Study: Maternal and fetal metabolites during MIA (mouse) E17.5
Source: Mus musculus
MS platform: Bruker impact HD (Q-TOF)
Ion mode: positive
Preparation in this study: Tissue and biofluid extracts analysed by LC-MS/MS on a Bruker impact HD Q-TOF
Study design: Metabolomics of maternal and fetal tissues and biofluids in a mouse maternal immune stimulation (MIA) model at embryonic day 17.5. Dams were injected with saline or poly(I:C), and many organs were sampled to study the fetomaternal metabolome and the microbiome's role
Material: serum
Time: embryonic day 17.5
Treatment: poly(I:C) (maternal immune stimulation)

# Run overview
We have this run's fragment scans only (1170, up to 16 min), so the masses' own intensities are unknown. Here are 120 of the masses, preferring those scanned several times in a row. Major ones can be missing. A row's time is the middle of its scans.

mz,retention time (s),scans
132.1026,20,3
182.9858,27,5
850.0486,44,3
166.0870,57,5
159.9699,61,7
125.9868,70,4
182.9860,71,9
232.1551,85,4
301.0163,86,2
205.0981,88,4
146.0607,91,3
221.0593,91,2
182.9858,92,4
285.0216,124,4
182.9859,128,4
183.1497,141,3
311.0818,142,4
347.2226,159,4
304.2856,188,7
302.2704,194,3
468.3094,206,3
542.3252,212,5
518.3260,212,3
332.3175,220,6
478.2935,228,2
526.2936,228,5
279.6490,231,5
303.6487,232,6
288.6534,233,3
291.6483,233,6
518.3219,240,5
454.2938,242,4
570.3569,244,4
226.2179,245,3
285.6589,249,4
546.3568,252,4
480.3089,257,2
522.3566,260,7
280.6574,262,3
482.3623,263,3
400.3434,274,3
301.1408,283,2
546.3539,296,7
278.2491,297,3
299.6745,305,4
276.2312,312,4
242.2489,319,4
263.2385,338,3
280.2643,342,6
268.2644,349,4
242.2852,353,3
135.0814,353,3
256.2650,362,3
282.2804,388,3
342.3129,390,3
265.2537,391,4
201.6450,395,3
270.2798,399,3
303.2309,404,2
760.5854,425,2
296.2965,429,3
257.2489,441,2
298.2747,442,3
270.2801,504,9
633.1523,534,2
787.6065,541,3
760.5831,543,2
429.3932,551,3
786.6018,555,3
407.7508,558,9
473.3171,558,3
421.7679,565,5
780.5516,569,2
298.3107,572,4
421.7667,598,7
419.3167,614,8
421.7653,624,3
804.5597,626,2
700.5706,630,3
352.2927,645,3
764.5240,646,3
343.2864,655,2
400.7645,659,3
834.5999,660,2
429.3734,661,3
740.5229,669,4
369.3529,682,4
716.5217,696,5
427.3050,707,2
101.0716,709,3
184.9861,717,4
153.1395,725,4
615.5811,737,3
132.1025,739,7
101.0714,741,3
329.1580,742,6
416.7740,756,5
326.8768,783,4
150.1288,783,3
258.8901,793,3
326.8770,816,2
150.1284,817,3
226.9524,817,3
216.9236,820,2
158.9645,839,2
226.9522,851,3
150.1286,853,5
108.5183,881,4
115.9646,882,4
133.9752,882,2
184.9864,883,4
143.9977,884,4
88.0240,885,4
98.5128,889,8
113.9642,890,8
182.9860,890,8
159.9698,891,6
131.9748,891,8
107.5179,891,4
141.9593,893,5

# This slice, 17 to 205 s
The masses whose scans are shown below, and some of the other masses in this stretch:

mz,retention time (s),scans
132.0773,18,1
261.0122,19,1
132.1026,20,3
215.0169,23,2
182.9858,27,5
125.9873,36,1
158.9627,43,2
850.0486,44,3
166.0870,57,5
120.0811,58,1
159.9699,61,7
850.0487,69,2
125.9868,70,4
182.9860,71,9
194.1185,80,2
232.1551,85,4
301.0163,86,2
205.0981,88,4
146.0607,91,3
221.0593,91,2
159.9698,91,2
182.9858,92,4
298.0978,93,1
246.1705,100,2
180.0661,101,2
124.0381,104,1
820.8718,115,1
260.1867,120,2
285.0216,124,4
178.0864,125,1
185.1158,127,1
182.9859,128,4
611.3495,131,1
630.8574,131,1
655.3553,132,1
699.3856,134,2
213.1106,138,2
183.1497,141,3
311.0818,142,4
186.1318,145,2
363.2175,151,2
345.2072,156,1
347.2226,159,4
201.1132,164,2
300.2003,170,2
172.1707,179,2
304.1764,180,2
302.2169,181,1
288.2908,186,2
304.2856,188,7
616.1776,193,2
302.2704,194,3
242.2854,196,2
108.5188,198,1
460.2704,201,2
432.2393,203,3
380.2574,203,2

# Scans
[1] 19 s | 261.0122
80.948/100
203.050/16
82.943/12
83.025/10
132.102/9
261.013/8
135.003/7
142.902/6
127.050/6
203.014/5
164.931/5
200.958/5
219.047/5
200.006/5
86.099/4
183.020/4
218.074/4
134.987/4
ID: Neutral losses: C6H12O6 to 80.948.

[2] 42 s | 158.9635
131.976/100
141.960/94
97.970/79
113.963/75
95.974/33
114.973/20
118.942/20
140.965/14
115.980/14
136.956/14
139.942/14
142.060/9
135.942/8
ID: Likely salt cluster ion.

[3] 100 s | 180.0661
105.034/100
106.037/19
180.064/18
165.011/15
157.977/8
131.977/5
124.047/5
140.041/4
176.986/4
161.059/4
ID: The ion is C9H10NO3+. This scan alone may not settle the call.
Assigned peaks: 105.034 = C7H5O+ (C2H5NO2 lost); 180.064 = precursor

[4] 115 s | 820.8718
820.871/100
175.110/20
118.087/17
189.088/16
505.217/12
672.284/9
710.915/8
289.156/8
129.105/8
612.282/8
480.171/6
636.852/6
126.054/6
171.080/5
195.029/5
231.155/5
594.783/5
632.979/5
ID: No confident match or formula.

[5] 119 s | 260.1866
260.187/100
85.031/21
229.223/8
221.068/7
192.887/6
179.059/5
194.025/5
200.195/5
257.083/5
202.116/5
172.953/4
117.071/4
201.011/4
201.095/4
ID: The ion is C13H26NO4+. This scan alone may not settle the call.

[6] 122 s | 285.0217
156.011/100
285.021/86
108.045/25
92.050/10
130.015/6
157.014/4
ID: Tentatively Sulfachloropyridazine, Nc1ccc(S(=O)(=O)Nc2ccc(Cl)nn2)cc1 (C10H9ClN4O2S, [M+H]+). Likely class: Benzene and substituted derivatives.
Ranked candidates for C10H9ClN4O2S [M+H]+: Sulfachloropyridazine, Nc1ccc(S(=O)(=O)Nc2ccc(Cl)nn2)cc1, p=0.59; Sulfaclozine, Nc1ccc(S(=O)(=O)Nc2cncc(Cl)n2)cc1, p=0.04; other, p=0.37
Assigned peaks: 92.050 = C6H6N+; 108.045 = C6H6NO+; 156.011 = C6H6NO2S+; 285.021 = precursor

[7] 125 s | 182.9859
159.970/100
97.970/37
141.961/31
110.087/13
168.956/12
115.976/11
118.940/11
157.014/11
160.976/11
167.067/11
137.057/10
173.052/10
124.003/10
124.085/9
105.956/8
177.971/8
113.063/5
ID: Likely inorganic or metal-containing ion. This scan alone may not settle the call.

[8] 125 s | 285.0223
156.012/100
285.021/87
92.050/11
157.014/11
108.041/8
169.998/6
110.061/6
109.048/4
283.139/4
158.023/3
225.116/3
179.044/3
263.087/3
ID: Tentatively Sulfachloropyridazine, Nc1ccc(S(=O)(=O)Nc2ccc(Cl)nn2)cc1 (C10H9ClN4O2S, [M+H]+). Likely class: Benzene and substituted derivatives.
Ranked candidates for C10H9ClN4O2S [M+H]+: Sulfachloropyridazine, Nc1ccc(S(=O)(=O)Nc2ccc(Cl)nn2)cc1, p=0.56; Sulfaclozine, Nc1ccc(S(=O)(=O)Nc2cncc(Cl)n2)cc1, p=0.04; other, p=0.40
Assigned peaks: 92.050 = C6H6N+; 110.061 = C6H8NO+; 156.012 = C6H6NO2S+; 285.021 = precursor

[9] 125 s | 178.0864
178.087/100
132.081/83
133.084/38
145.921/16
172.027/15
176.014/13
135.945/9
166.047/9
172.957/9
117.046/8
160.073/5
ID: The ion is C10H12NO2+.

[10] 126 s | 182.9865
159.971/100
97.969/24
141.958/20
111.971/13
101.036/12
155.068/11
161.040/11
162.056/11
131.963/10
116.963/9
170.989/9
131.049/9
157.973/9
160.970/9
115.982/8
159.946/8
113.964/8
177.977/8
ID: Likely inorganic or metal-containing ion.

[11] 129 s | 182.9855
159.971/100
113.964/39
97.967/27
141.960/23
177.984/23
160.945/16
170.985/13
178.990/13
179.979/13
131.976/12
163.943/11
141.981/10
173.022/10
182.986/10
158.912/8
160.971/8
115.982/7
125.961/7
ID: Likely inorganic or metal-containing ion.

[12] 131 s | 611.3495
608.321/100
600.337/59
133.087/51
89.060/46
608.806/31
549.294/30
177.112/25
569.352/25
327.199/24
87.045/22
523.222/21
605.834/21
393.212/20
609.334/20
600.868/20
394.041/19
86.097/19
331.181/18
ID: No annotation.

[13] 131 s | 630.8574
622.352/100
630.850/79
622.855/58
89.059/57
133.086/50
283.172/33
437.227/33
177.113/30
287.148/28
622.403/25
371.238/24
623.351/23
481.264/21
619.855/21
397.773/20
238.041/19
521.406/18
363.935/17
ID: No confident match or formula.

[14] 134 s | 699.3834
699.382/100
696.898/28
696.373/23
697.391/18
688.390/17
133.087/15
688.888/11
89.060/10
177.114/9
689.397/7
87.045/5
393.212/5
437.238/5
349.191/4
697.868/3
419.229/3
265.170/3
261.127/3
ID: Not annotated.

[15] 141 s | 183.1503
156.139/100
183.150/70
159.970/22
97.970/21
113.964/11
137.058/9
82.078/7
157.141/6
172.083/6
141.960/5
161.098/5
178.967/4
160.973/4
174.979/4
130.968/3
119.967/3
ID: C10H19N2O+; most likely C10H18N2O as [M+H]+. No structure assigned. This scan alone may not settle the call.
Assigned peaks: 156.139 = C9H18NO+ (HCN lost); 183.150 = precursor

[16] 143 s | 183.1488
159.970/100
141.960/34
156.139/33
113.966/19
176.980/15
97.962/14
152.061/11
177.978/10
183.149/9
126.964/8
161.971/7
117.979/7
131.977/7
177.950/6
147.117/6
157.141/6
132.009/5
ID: C10H19N2O+; most likely C10H18N2O as [M+H]+. No structure assigned. Some main peaks are unassigned, so the spectrum may be mixed.

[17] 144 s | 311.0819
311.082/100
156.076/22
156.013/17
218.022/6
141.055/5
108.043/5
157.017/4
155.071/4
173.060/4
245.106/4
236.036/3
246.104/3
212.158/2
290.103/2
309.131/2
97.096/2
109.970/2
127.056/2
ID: Tentatively Sulfadimethoxine, COc1cc(NS(=O)(=O)c2ccc(N)cc2)nc(OC)n1 (C12H14N4O4S, [M+H]+). Likely class: Benzene and substituted derivatives.
Ranked candidates for C12H14N4O4S [M+H]+: Sulfadimethoxine, COc1cc(NS(=O)(=O)c2ccc(N)cc2)nc(OC)n1, p=0.58; Sulfadoxine, COc1ncnc(NS(=O)(=O)c2ccc(N)cc2)c1OC, p=0.17; sulphamoprine, COc1cc(OC)nc(NS(=O)(=O)c2ccc(N)cc2)n1, p=0.10; COc1cc(NS(=O)(=O)c2ccc(N)cc2)nc(CO)n1 (in silico), p=0.03; other, p=0.12
Assigned peaks: 109.970 = C4NOS+; 141.055 = C7H9O3+; 155.071 = C8H11O3+; 156.013 = C6H6NO2S+; 156.076 = C6H10N3O2+; 218.022 = C6H8N3O4S+ (C6H7N lost); 311.082 = precursor

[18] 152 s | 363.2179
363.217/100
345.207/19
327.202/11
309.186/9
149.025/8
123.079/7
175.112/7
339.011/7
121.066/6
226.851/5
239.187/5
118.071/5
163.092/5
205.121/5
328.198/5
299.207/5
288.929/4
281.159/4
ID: C21H31O5+; most likely C21H30O5 as [M+H]+. No structure assigned.

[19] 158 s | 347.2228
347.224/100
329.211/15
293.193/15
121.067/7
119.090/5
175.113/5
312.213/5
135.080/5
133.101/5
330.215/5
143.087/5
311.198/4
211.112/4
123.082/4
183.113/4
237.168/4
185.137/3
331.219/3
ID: The ion is C21H31O4+.

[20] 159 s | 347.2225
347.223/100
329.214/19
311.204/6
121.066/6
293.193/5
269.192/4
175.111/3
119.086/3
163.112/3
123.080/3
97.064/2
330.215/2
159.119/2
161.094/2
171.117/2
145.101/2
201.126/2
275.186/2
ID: Tentatively Corticosterone, CC12CCC(=O)C=C1CCC1C2C(O)CC2(C)C(C(=O)CO)CCC12 (C21H30O4, [M+H]+). Likely class: Steroids and steroid derivatives.
Ranked candidates for C21H30O4 [M+H]+: Corticosterone, CC12CCC(=O)C=C1CCC1C2C(O)CC2(C)C(C(=O)CO)CCC12, p=0.57; CC1CCC(O)(C(=O)CO)CCC=C2C1CCC1=CC(=O)CCC12C, p=0.11; CC12CCC(=O)C=C1CCC1(C)C3CCC(C(=O)CO)C3CC(O)C21, p=0.10; CC12CCC3(O)C(CCC4=CC(=O)CCC43C)C1CCC2C(=O)CO, p=0.07; other, p=0.15
Assigned peaks: 97.064 = C6H9O+; 119.086 = C9H11+; 123.080 = C8H11O+; 145.101 = C11H13+; 163.112 = C11H15O+; 171.117 = C13H15+; 175.111 = C12H15O+; 201.126 = C14H17O+; 269.192 = C19H25O+ (C2H6O3 lost); 329.214 = C21H29O3+ (H2O lost); 347.223 = precursor

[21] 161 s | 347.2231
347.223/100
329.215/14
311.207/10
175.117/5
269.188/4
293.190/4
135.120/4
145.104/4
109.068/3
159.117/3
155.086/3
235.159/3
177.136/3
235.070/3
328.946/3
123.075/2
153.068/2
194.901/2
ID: The ion is C21H31O4+.

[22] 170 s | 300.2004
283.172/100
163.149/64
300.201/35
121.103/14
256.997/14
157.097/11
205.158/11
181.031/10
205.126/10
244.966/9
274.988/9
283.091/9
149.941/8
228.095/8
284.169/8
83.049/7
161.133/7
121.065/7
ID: Ranked ion formulas (unconfirmed): C16H30NO2S+, score 0.16.

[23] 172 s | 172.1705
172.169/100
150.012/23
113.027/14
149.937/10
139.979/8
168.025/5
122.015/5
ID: Tentative composition C10H22NO+. This scan alone may not settle the call.

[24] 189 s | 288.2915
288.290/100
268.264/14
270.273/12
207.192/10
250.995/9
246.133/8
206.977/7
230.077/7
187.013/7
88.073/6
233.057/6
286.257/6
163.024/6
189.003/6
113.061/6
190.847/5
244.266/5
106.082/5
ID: Tentative composition C17H38NO2+. This scan alone may not settle the call.

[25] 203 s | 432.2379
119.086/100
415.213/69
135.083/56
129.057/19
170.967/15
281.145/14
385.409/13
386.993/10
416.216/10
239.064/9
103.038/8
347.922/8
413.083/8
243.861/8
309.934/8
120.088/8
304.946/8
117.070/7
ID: Tentative composition C24H34NO6+.
Assigned peaks: 103.038 = C4H7O3+; 117.070 = C9H9+; 119.086 = C9H11+; 415.213 = C24H31O6+ (NH3 lost)

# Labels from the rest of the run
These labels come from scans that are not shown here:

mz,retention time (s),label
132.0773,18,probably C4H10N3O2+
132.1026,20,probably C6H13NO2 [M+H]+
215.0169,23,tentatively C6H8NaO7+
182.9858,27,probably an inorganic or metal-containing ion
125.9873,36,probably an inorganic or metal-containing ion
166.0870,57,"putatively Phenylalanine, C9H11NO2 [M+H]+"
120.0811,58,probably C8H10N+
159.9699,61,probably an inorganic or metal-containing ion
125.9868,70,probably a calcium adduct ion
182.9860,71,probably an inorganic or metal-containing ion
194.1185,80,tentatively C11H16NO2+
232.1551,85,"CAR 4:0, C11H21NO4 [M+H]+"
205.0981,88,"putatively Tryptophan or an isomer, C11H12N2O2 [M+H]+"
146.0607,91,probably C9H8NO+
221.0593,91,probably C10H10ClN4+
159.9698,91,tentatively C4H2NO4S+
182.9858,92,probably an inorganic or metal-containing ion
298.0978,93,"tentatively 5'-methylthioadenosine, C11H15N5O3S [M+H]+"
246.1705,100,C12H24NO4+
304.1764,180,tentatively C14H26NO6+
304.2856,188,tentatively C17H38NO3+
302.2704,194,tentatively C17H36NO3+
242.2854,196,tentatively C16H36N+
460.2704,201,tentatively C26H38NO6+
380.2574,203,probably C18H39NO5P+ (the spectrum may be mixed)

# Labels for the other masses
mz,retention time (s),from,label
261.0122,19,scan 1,unknown
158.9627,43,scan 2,probably a salt cluster ion
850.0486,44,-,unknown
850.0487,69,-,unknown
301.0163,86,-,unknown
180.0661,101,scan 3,probably C9H10NO3+
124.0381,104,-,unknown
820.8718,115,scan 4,unknown
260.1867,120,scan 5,probably C13H26NO4+
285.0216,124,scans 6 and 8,"tentatively Sulfachloropyridazine, C10H9ClN4O2S [M+H]+, often an added standard"
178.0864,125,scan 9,probably C10H12NO2+
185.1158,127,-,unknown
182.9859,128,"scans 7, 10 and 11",probably an inorganic or metal-containing ion
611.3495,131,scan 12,unknown
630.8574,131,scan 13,unknown
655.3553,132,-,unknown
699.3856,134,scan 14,unknown
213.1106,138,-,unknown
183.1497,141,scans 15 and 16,probably C10H18N2O [M+H]+
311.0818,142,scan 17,"tentatively Sulfadimethoxine, C12H14N4O4S [M+H]+, often an added standard"
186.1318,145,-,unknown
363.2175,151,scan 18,probably C21H30O5 [M+H]+
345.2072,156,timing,probably [M+H-H2O]+ of the molecule that gives 363.2175 (C21H30O5)
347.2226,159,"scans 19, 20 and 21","tentatively Corticosterone, C21H30O4 [M+H]+"
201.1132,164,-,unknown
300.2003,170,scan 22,unknown
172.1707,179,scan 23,tentatively C10H22NO+
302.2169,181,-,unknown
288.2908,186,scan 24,tentatively C17H38NO2+
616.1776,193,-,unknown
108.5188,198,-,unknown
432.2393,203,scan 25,tentatively C24H34NO6+

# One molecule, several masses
- At 151 s, 2 masses probably come from one molecule, C21H30O5: 363.2175 [M+H]+ and 345.2072 [M+H-H2O]+.